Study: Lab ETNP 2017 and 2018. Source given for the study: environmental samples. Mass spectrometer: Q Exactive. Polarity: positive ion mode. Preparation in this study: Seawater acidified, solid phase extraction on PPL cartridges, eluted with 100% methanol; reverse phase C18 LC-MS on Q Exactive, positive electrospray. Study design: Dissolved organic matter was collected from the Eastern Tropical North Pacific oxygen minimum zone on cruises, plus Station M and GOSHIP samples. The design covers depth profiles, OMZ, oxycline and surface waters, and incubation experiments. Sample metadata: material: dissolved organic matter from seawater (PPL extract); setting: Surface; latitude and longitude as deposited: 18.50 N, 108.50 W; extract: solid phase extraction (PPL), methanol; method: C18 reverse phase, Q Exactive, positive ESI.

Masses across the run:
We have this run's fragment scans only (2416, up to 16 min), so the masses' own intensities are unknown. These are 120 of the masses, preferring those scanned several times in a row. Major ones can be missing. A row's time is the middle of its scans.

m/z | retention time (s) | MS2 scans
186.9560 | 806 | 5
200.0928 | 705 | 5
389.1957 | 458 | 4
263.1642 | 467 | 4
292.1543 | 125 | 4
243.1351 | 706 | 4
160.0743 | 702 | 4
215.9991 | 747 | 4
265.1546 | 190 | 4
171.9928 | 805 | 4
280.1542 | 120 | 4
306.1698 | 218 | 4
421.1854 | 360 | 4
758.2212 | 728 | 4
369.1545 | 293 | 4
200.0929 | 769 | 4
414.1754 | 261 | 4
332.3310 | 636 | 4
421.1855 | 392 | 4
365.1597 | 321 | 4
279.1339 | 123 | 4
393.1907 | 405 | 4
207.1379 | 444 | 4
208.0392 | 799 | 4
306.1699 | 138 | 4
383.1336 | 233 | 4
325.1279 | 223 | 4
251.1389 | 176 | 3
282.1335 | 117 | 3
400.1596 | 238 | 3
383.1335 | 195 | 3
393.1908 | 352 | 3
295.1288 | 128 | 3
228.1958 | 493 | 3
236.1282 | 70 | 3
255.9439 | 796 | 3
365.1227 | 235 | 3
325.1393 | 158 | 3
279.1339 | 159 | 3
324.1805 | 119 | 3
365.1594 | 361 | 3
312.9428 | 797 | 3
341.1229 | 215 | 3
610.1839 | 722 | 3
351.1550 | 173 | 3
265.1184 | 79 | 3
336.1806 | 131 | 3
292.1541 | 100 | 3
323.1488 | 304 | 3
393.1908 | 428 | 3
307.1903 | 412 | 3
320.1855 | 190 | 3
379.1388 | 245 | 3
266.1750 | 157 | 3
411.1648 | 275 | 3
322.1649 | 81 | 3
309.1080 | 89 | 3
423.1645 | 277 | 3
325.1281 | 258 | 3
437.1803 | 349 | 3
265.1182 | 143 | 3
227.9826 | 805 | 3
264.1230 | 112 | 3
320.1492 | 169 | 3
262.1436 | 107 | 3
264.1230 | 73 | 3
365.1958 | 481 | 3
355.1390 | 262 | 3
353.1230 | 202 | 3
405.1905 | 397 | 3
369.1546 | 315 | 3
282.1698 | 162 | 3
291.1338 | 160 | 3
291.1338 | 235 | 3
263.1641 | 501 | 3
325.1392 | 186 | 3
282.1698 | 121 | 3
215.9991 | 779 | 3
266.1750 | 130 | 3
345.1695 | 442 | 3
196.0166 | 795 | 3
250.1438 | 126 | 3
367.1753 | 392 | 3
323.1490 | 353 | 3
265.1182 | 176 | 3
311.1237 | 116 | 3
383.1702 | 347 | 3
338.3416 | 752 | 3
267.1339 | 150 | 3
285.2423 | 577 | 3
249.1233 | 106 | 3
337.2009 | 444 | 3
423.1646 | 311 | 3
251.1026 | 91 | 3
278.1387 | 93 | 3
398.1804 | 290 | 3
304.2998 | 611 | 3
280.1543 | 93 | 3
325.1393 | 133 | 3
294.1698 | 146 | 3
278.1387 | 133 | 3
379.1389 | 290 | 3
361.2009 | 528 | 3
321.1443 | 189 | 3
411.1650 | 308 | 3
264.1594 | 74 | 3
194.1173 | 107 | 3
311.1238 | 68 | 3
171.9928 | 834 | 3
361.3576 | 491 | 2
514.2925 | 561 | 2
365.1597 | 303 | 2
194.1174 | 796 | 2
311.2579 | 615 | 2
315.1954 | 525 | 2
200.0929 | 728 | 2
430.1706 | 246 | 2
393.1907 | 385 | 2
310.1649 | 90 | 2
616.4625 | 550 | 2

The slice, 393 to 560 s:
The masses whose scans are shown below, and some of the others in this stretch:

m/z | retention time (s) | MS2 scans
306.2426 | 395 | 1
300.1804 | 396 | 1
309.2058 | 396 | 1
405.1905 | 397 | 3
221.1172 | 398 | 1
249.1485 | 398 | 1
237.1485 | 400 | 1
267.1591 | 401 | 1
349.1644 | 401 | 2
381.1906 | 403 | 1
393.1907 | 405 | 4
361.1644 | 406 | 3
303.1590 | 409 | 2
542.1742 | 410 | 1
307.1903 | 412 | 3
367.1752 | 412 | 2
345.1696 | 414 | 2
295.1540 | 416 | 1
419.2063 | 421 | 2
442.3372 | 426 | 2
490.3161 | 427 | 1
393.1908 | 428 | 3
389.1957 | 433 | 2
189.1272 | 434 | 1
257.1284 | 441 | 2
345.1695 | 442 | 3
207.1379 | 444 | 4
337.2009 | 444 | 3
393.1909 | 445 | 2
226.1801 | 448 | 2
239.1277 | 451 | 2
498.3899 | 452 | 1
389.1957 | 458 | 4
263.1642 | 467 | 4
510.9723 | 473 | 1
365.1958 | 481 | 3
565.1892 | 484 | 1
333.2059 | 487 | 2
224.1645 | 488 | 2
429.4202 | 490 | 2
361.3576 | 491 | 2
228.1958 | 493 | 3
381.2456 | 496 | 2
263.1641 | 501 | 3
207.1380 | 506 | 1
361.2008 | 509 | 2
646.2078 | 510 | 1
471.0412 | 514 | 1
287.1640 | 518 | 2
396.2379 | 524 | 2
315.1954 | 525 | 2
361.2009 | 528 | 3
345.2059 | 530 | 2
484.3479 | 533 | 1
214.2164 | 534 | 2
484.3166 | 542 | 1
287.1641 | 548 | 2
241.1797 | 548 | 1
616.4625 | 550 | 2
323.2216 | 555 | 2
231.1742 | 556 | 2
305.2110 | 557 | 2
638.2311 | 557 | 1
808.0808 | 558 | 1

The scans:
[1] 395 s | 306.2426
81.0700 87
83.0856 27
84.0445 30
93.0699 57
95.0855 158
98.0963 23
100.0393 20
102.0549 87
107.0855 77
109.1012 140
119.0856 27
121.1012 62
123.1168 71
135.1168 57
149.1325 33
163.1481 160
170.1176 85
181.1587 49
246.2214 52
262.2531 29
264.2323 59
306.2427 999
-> Composition C19H32NO2+; not identified further. (p = 0.99).
Assigned peaks: 81.0700: C6H9+ | 83.0856: C6H11+ | 84.0445: C4H6NO+ | 93.0699: C7H9+ | 95.0855: C7H11+ | 98.0963: C6H12N+ | 100.0393: C4H6NO2+ | 102.0549: C4H8NO2+ | 107.0855: C8H11+ | 109.1012: C8H13+ | 119.0856: C9H11+ | 121.1012: C9H13+ | 123.1168: C9H15+ | 135.1168: C10H15+ | 149.1325: C11H17+ | 163.1481: C12H19+ | 170.1176: C9H16NO2+ | 181.1587: C12H21O+ | 246.2214: C17H28N+ loss of C2H4O2 | 262.2531: C18H32N+ loss of CO2 | 264.2323: C17H30NO+ loss of C2H2O | 306.2427: C19H32NO2+ (precursor)

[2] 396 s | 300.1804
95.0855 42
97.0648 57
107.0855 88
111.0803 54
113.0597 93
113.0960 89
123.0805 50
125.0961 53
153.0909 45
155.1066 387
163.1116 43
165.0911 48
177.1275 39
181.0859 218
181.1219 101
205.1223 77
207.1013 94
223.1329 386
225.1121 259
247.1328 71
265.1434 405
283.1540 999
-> Likely formula C15H22O5 ([M+NH4]+, ion C15H26NO5+). (p = 0.99).
Assigned peaks: 95.0855: C7H11+ | 97.0648: C6H9O+ | 107.0855: C8H11+ | 111.0803: C7H11O+ | 113.0597: C6H9O2+ | 113.0960: C7H13O+ | 123.0805: C8H11O+ | 125.0961: C8H13O+ | 153.0909: C9H13O2+ | 155.1066: C9H15O2+ | 163.1116: C11H15O+ | 165.0911: C10H13O2+ | 181.0859: C10H13O3+ | 181.1219: C11H17O2+ | 205.1223: C13H17O2+ | 207.1013: C12H15O3+ | 223.1329: C13H19O3+ loss of C2H7NO2 | 225.1121: C12H17O4+ loss of C3H9NO | 247.1328: C15H19O3+ loss of 2 H2O + NH3 | 265.1434: C15H21O4+ loss of H2O + NH3 | 283.1540: C15H23O5+ loss of NH3

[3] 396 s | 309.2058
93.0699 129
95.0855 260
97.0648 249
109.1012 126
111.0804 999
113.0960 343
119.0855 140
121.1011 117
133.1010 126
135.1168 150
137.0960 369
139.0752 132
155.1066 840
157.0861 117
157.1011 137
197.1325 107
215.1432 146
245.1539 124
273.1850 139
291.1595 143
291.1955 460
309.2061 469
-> Composition C18H29O4+; not identified further. (p = 0.99).
Assigned peaks: 93.0699: C7H9+ | 95.0855: C7H11+ | 97.0648: C6H9O+ | 109.1012: C8H13+ | 111.0804: C7H11O+ | 113.0960: C7H13O+ | 119.0855: C9H11+ | 121.1011: C9H13+ | 135.1168: C10H15+ | 137.0960: C9H13O+ | 139.0752: C8H11O2+ | 155.1066: C9H15O2+ | 157.0861: C8H13O3+ | 157.1011: C12H13+ | 197.1325: C15H17+ | 215.1432: C15H19O+ | 245.1539: C16H21O2+ | 273.1850: C18H25O2+ loss of 2 H2O | 291.1955: C18H27O3+ loss of H2O | 309.2061: C18H29O4+ (precursor)

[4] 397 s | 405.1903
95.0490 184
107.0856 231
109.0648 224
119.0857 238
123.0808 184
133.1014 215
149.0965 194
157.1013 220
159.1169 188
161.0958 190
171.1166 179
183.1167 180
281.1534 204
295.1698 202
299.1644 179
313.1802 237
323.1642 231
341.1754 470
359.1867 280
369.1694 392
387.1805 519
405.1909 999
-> Likely formula C22H28O7 ([M+H]+, ion C22H29O7+). (p = 0.92).
Assigned peaks: 95.0490: C6H7O+ | 107.0856: C8H11+ | 109.0648: C7H9O+ | 119.0857: C9H11+ | 123.0808: C8H11O+ | 149.0965: C10H13O+ | 157.1013: C12H13+ | 159.1169: C12H15+ | 161.0958: C11H13O+ | 171.1166: C13H15+ | 183.1167: C14H15+ | 281.1534: C19H21O2+ | 295.1698: C20H23O2+ | 299.1644: C19H23O3+ | 313.1802: C20H25O3+ loss of C2H4O4 | 323.1642: C21H23O3+ | 341.1754: C21H25O4+ loss of CH2O2 + H2O | 369.1694: C22H25O5+ loss of 2 H2O | 387.1805: C22H27O6+ loss of H2O | 405.1909: C22H29O7+ (precursor)

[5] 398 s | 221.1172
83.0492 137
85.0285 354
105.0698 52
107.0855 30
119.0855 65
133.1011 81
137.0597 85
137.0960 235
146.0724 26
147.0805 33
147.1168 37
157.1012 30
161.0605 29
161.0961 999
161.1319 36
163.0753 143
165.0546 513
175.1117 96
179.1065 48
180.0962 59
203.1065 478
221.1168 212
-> Composition C13H17O3+; not identified further. (p = 1.00).
Assigned peaks: 83.0492: C5H7O+ | 85.0285: C4H5O2+ | 105.0698: C8H9+ | 119.0855: C9H11+ | 137.0597: C8H9O2+ loss of C5H8O | 137.0960: C9H13O+ loss of C4H4O2 | 161.0961: C11H13O+ loss of C2H4O2 | 163.0753: C10H11O2+ loss of C3H6O | 165.0546: C9H9O3+ loss of C4H8 | 175.1117: C12H15O+ loss of CH2O2 | 179.1065: C11H15O2+ loss of C2H2O | 203.1065: C13H15O2+ loss of H2O | 221.1168: C13H17O3+ (precursor)

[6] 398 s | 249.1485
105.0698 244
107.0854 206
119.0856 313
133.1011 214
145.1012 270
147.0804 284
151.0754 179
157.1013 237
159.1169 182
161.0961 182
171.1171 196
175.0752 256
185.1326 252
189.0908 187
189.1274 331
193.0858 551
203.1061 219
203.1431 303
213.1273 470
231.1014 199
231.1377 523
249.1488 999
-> Composition C15H21O3+; not identified further. (p = 1.00).
Assigned peaks: 105.0698: C8H9+ | 107.0854: C8H11+ | 119.0856: C9H11+ | 147.0804: C10H11O+ | 151.0754: C9H11O2+ loss of C6H10O | 157.1013: C12H13+ loss of C3H8O3 | 159.1169: C12H15+ loss of C3H6O3 | 161.0961: C11H13O+ loss of C4H8O2 | 171.1171: C13H15+ loss of C2H6O3 | 175.0752: C11H11O2+ loss of C4H10O | 185.1326: C14H17+ loss of CH2O2 + H2O | 189.0908: C12H13O2+ loss of C3H8O | 189.1274: C13H17O+ loss of C2H4O2 | 193.0858: C11H13O3+ loss of C4H8 | 203.1061: C13H15O2+ loss of C2H6O | 203.1431: C14H19O+ loss of CH2O2 | 213.1273: C15H17O+ loss of 2 H2O | 231.1377: C15H19O2+ loss of H2O | 249.1488: C15H21O3+ (precursor)

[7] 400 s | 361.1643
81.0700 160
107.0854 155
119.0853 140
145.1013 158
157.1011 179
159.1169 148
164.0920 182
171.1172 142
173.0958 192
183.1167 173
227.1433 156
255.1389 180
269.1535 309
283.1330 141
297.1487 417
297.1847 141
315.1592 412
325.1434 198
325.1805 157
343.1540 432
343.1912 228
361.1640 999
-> Composition C20H25O6+; not identified further. (p = 1.00).
Assigned peaks: 81.0700: C6H9+ | 107.0854: C8H11+ | 119.0853: C9H11+ | 157.1011: C12H13+ | 159.1169: C12H15+ | 171.1172: C13H15+ | 173.0958: C12H13O+ | 183.1167: C14H15+ | 227.1433: C16H19O+ | 255.1389: C17H19O2+ | 269.1535: C18H21O2+ loss of C2H4O4 | 283.1330: C18H19O3+ loss of C2H6O3 | 297.1487: C19H21O3+ loss of CH2O2 + H2O | 315.1592: C19H23O4+ loss of CH2O2 | 325.1434: C20H21O4+ loss of 2 H2O | 343.1540: C20H23O5+ loss of H2O | 361.1640: C20H25O6+ (precursor)

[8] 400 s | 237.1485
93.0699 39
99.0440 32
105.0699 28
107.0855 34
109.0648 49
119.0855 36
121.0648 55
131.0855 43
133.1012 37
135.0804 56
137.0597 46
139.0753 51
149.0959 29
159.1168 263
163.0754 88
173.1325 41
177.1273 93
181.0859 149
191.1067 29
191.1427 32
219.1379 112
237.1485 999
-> Likely formula C14H20O3 ([M+H]+, ion C14H21O3+). (p = 0.90).
Assigned peaks: 93.0699: C7H9+ | 99.0440: C5H7O2+ | 105.0699: C8H9+ | 107.0855: C8H11+ | 109.0648: C7H9O+ | 119.0855: C9H11+ | 121.0648: C8H9O+ | 131.0855: C10H11+ | 135.0804: C9H11O+ | 137.0597: C8H9O2+ | 139.0753: C8H11O2+ loss of C6H10O | 149.0959: C10H13O+ loss of C4H8O2 | 159.1168: C12H15+ loss of C2H6O3 | 163.0754: C10H11O2+ loss of C4H10O | 173.1325: C13H17+ loss of CH2O2 + H2O | 177.1273: C12H17O+ loss of C2H4O2 | 181.0859: C10H13O3+ loss of C4H8 | 191.1067: C12H15O2+ loss of C2H6O | 191.1427: C13H19O+ loss of CH2O2 | 219.1379: C14H19O2+ loss of H2O | 237.1485: C14H21O3+ (precursor)

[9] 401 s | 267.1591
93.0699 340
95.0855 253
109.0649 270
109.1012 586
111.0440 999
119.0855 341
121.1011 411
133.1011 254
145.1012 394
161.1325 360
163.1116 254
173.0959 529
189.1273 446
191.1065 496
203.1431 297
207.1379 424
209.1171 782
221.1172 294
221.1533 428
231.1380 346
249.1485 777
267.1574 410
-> Likely formula C15H22O4 ([M+H]+, ion C15H23O4+). (p = 0.80).
Assigned peaks: 93.0699: C7H9+ | 95.0855: C7H11+ | 109.0649: C7H9O+ | 109.1012: C8H13+ | 111.0440: C6H7O2+ | 119.0855: C9H11+ | 121.1011: C9H13+ | 161.1325: C12H17+ | 163.1116: C11H15O+ | 173.0959: C12H13O+ | 189.1273: C13H17O+ loss of C2H6O3 | 191.1065: C12H15O2+ loss of C3H8O2 | 203.1431: C14H19O+ loss of CH2O2 + H2O | 207.1379: C13H19O2+ loss of C2H4O2 | 209.1171: C12H17O3+ loss of C3H6O | 221.1172: C13H17O3+ loss of C2H6O | 221.1533: C14H21O2+ loss of CH2O2 | 231.1380: C15H19O2+ loss of 2 H2O | 249.1485: C15H21O3+ loss of H2O | 267.1574: C15H23O4+ (precursor)

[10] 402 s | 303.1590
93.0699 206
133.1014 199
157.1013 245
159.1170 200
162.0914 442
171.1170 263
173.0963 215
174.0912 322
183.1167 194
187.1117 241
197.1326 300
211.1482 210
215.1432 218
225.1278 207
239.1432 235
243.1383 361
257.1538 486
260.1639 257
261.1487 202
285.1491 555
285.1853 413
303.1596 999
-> Composition C18H23O4+; not identified further. (p = 0.99).
Assigned peaks: 93.0699: C7H9+ | 157.1013: C12H13+ | 159.1170: C12H15+ | 171.1170: C13H15+ | 173.0963: C12H13O+ | 183.1167: C14H15+ | 187.1117: C13H15O+ | 197.1326: C15H17+ | 211.1482: C16H19+ loss of C2H4O4 | 215.1432: C15H19O+ loss of C3H4O3 | 225.1278: C16H17O+ loss of C2H6O3 | 239.1432: C17H19O+ loss of CH2O2 + H2O | 243.1383: C16H19O2+ loss of C2H4O2 | 257.1538: C17H21O2+ loss of CH2O2 | 261.1487: C16H21O3+ loss of C2H2O | 285.1491: C18H21O3+ loss of H2O | 303.1596: C18H23O4+ (precursor)

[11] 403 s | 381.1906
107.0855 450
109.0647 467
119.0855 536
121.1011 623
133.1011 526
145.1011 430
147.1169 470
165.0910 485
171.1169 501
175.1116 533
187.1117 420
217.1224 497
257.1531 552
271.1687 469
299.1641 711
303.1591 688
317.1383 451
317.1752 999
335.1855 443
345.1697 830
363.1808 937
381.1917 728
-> Likely formula C20H28O7 ([M+H]+, ion C20H29O7+). (p = 0.95).
Assigned peaks: 107.0855: C8H11+ | 109.0647: C7H9O+ | 119.0855: C9H11+ | 121.1011: C9H13+ | 147.1169: C11H15+ | 165.0910: C10H13O2+ | 171.1169: C13H15+ | 175.1116: C12H15O+ | 187.1117: C13H15O+ | 217.1224: C14H17O2+ | 257.1531: C17H21O2+ | 271.1687: C18H23O2+ | 299.1641: C19H23O3+ | 303.1591: C18H23O4+ loss of C2H6O3 | 317.1383: C18H21O5+ | 317.1752: C19H25O4+ loss of CH2O2 + H2O | 335.1855: C19H27O5+ loss of CH2O2 | 345.1697: C20H25O5+ loss of 2 H2O | 363.1808: C20H27O6+ loss of H2O | 381.1917: C20H29O7+ (precursor)

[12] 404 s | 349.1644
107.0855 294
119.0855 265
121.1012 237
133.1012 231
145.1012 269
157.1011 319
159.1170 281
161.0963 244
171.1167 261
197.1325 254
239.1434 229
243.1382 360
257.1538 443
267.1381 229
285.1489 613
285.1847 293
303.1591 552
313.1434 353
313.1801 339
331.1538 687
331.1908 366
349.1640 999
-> Likely formula C19H24O6 ([M+H]+, ion C19H25O6+). (p = 0.88).
Assigned peaks: 107.0855: C8H11+ | 119.0855: C9H11+ | 121.1012: C9H13+ | 157.1011: C12H13+ | 159.1170: C12H15+ | 161.0963: C11H13O+ | 171.1167: C13H15+ | 197.1325: C15H17+ | 239.1434: C17H19O+ | 243.1382: C16H19O2+ | 257.1538: C17H21O2+ loss of C2H4O4 | 267.1381: C18H19O2+ | 285.1489: C18H21O3+ loss of CH2O2 + H2O | 303.1591: C18H23O4+ loss of CH2O2 | 313.1434: C19H21O4+ loss of 2 H2O | 331.1538: C19H23O5+ loss of H2O | 349.1640: C19H25O6+ (precursor)

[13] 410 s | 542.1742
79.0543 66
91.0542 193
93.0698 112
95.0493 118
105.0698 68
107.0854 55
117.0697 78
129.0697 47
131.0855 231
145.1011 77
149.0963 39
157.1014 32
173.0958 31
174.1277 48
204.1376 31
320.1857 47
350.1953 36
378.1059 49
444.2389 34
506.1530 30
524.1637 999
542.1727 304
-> Losses from the precursor: H2O to 524.1637. Tentative formulas, best first: C30H28N3O5S+ 0.65; C25H37BrNO7+ 0.17. Top candidate: [M+H]+ of C30H27N3O5S. Under C30H28N3O5S+: peaks explained: 524.1637 C30H26N3O4S+, 378.1059 C24H16N3S+, 174.1277 C12H16N+, 131.0855 C10H11+, 129.0697 C10H9+, 117.0697 C9H9+, 107.0854 C8H11+, 105.0698 C8H9+, 95.0493 C6H7O+, 93.0698 C7H9+, 91.0542 C7H7+, 79.0543 C6H7+.

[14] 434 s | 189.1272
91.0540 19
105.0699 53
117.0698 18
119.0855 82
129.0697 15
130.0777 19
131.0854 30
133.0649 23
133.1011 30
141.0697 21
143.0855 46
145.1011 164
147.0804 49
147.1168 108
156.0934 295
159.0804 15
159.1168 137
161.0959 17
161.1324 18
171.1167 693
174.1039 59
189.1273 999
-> Composition C13H17O+; not identified further. (p = 1.00).
Assigned peaks: 105.0699: C8H9+ loss of C5H8O | 119.0855: C9H11+ loss of C4H6O | 131.0854: C10H11+ loss of C3H6O | 143.0855: C11H11+ loss of C2H6O | 147.0804: C10H11O+ loss of C3H6 | 147.1168: C11H15+ loss of C2H2O | 156.0934: C12H12+• | 159.1168: C12H15+ loss of CH2O | 171.1167: C13H15+ loss of H2O | 189.1273: C13H17O+ (precursor)

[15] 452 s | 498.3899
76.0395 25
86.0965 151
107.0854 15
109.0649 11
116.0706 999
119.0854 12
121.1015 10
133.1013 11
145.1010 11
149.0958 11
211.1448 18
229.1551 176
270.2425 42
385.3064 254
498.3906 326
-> Tentative formulas, best first: C27H52N3O5+ 0.79. Top candidate: [M+H]+ of C27H51N3O5. Under C27H52N3O5+: assigned product ions: 385.3064 C21H41N2O4+, 270.2425 C16H32NO2+, 229.1551 C11H21N2O3+, 116.0706 C5H10NO2+, 86.0965 C5H12N+.

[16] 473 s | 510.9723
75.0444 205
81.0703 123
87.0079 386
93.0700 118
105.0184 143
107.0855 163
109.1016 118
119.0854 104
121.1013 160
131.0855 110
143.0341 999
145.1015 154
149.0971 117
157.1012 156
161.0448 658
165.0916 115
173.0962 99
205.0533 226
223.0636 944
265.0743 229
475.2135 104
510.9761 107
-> Fragments with one fitting formula: 161.0448 C6H9O5+, 157.1012 C12H13+, 143.0341 C6H7O4+, 131.0855 C10H11+, 121.1013 C9H13+, 119.0854 C9H11+, 109.1016 C8H13+, 107.0855 C8H11+, 105.0184 C3H5O4+, 93.0700 C7H9+, 87.0079 C3H3O3+, 81.0703 C6H9+, 75.0444 C3H7O2+.

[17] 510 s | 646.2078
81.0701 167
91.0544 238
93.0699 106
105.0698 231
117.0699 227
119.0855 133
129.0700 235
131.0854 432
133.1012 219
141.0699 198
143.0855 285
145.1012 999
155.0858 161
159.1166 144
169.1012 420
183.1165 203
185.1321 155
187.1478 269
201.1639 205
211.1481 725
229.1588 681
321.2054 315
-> Fragments with one fitting formula: 169.1012 C13H13+, 159.1166 C12H15+, 155.0858 C12H11+, 143.0855 C11H11+, 141.0699 C11H9+, 131.0854 C10H11+, 129.0700 C10H9+, 119.0855 C9H11+, 117.0699 C9H9+, 105.0698 C8H9+, 93.0699 C7H9+, 91.0544 C7H7+, 81.0701 C6H9+. Possible markers: 91.0544 (benzyl or tropylium). Tentative formulas, best first: C38H32NO9+ 0.19.

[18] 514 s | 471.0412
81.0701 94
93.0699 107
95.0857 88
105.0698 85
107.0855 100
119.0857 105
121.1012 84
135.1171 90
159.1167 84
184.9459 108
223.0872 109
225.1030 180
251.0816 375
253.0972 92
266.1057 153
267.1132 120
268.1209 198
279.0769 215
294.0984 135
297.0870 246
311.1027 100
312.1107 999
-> Fragments with one fitting formula: 159.1167 C12H15+, 135.1171 C10H15+, 121.1012 C9H13+, 119.0857 C9H11+, 107.0855 C8H11+, 105.0698 C8H9+, 95.0857 C7H11+, 93.0699 C7H9+, 81.0701 C6H9+.

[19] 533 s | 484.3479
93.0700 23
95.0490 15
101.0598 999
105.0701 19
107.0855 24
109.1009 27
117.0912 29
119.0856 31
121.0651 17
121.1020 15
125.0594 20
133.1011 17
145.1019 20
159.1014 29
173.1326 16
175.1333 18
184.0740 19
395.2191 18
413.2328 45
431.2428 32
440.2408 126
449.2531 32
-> Likely formula C23H46O9 ([M+NH4]+, ion C23H50NO9+). (p = 0.89).
Assigned peaks: 101.0598: C5H9O2+

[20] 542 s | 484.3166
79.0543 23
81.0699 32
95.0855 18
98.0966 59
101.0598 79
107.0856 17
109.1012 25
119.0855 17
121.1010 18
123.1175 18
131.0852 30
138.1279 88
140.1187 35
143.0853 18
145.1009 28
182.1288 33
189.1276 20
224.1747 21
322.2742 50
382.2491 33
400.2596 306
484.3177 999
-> Likely formula C28H41N3O4 ([M+H]+, ion C28H42N3O4+). (p = 0.78).
Assigned peaks: 79.0543: C6H7+ | 81.0699: C6H9+ | 95.0855: C7H11+ | 98.0966: C6H12N+ | 101.0598: C5H9O2+ | 107.0856: C8H11+ | 109.1012: C8H13+ | 119.0855: C9H11+ | 121.1010: C9H13+ | 123.1175: C9H15+ | 131.0852: C10H11+ | 138.1279: C9H16N+ | 140.1187: C7H14N3+ | 143.0853: C11H11+ | 182.1288: C9H16N3O+ | 189.1276: C13H17O+ | 322.2742: C20H36NO2+ | 382.2491: C23H32N3O2+ | 400.2596: C23H34N3O3+ loss of C5H8O | 484.3177: C28H42N3O4+ (precursor)

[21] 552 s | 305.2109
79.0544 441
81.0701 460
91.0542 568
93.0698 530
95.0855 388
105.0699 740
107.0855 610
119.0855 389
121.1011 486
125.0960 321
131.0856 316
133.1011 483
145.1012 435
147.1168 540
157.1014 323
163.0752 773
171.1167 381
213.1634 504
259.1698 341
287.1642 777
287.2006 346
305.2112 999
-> Composition C19H29O3+; not identified further. (p = 0.99).
Assigned peaks: 79.0544: C6H7+ | 81.0701: C6H9+ | 91.0542: C7H7+ | 93.0698: C7H9+ | 95.0855: C7H11+ | 105.0699: C8H9+ | 107.0855: C8H11+ | 119.0855: C9H11+ | 121.1011: C9H13+ | 125.0960: C8H13O+ | 131.0856: C10H11+ | 147.1168: C11H15+ | 157.1014: C12H13+ | 163.0752: C10H11O2+ | 171.1167: C13H15+ | 213.1634: C16H21+ loss of C3H8O3 | 259.1698: C17H23O2+ loss of C2H6O | 287.2006: C19H27O2+ loss of H2O | 305.2112: C19H29O3+ (precursor)

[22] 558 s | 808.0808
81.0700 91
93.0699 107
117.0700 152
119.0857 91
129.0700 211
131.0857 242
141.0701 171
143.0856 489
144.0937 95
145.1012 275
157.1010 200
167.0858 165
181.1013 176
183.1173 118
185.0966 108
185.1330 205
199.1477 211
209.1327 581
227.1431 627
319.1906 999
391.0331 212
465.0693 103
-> Fragments with one fitting formula: 167.0858 C13H11+, 157.1010 C12H13+, 143.0856 C11H11+, 141.0701 C11H9+, 131.0857 C10H11+, 129.0700 C10H9+, 119.0857 C9H11+, 117.0700 C9H9+, 93.0699 C7H9+, 81.0700 C6H9+.

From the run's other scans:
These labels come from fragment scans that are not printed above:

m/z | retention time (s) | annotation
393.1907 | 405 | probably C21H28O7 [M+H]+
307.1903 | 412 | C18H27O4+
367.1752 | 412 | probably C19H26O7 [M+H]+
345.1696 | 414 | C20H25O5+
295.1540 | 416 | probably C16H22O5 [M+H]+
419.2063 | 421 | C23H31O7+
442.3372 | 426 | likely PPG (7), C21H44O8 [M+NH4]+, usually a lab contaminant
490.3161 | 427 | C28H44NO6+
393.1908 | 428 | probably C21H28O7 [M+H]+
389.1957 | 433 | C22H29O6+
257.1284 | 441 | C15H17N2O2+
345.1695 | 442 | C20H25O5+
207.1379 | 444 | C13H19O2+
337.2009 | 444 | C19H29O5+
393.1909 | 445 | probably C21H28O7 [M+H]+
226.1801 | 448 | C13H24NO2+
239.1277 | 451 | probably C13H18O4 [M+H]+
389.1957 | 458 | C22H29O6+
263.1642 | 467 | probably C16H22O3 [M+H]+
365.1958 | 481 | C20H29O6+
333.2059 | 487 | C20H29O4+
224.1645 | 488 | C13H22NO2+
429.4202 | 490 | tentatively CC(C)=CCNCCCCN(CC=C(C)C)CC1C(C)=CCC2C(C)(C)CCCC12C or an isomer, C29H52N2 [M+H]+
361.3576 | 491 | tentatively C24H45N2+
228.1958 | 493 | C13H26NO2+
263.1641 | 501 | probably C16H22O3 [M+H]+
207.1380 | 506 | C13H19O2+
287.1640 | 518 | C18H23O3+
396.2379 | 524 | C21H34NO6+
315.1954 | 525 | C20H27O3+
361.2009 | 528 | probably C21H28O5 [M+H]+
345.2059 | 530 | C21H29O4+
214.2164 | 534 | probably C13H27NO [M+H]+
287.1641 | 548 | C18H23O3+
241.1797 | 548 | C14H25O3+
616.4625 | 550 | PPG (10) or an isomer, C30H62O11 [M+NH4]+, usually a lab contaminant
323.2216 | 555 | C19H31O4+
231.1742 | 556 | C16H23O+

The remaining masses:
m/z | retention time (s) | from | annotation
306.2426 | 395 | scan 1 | C19H32NO2+
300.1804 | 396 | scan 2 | probably C15H22O5 [M+NH4]+
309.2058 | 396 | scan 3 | C18H29O4+
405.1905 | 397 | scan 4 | probably C22H28O7 [M+H]+
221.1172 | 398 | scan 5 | C13H17O3+
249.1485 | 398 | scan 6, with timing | probably [M+H-H2O]+ of the molecule that gives 267.1591 (C15H22O4)
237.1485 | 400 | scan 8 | probably C14H20O3 [M+H]+
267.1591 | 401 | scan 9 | probably C15H22O4 [M+H]+
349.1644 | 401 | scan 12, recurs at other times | probably C19H24O6 [M+H]+ (perhaps background, or a peak's tail)
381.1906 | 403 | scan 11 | probably C20H28O7 [M+H]+
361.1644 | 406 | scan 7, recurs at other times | C20H25O6+ (perhaps background, or a peak's tail)
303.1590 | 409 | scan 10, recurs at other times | C18H23O4+ (perhaps background, or a peak's tail)
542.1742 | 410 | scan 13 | unknown
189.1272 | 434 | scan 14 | C13H17O+
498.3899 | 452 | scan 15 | unknown
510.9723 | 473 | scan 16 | unknown
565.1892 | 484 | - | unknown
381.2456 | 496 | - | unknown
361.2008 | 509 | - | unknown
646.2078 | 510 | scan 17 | unknown
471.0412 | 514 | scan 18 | unknown
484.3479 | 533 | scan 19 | probably C23H46O9 [M+NH4]+
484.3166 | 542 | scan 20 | probably C28H41N3O4 [M+H]+
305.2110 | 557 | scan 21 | C19H29O3+
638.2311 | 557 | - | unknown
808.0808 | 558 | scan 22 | unknown

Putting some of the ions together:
- At 401 s, 2 masses probably come from one molecule, C15H22O4: 267.1591 [M+H]+ and 249.1485 [M+H-H2O]+.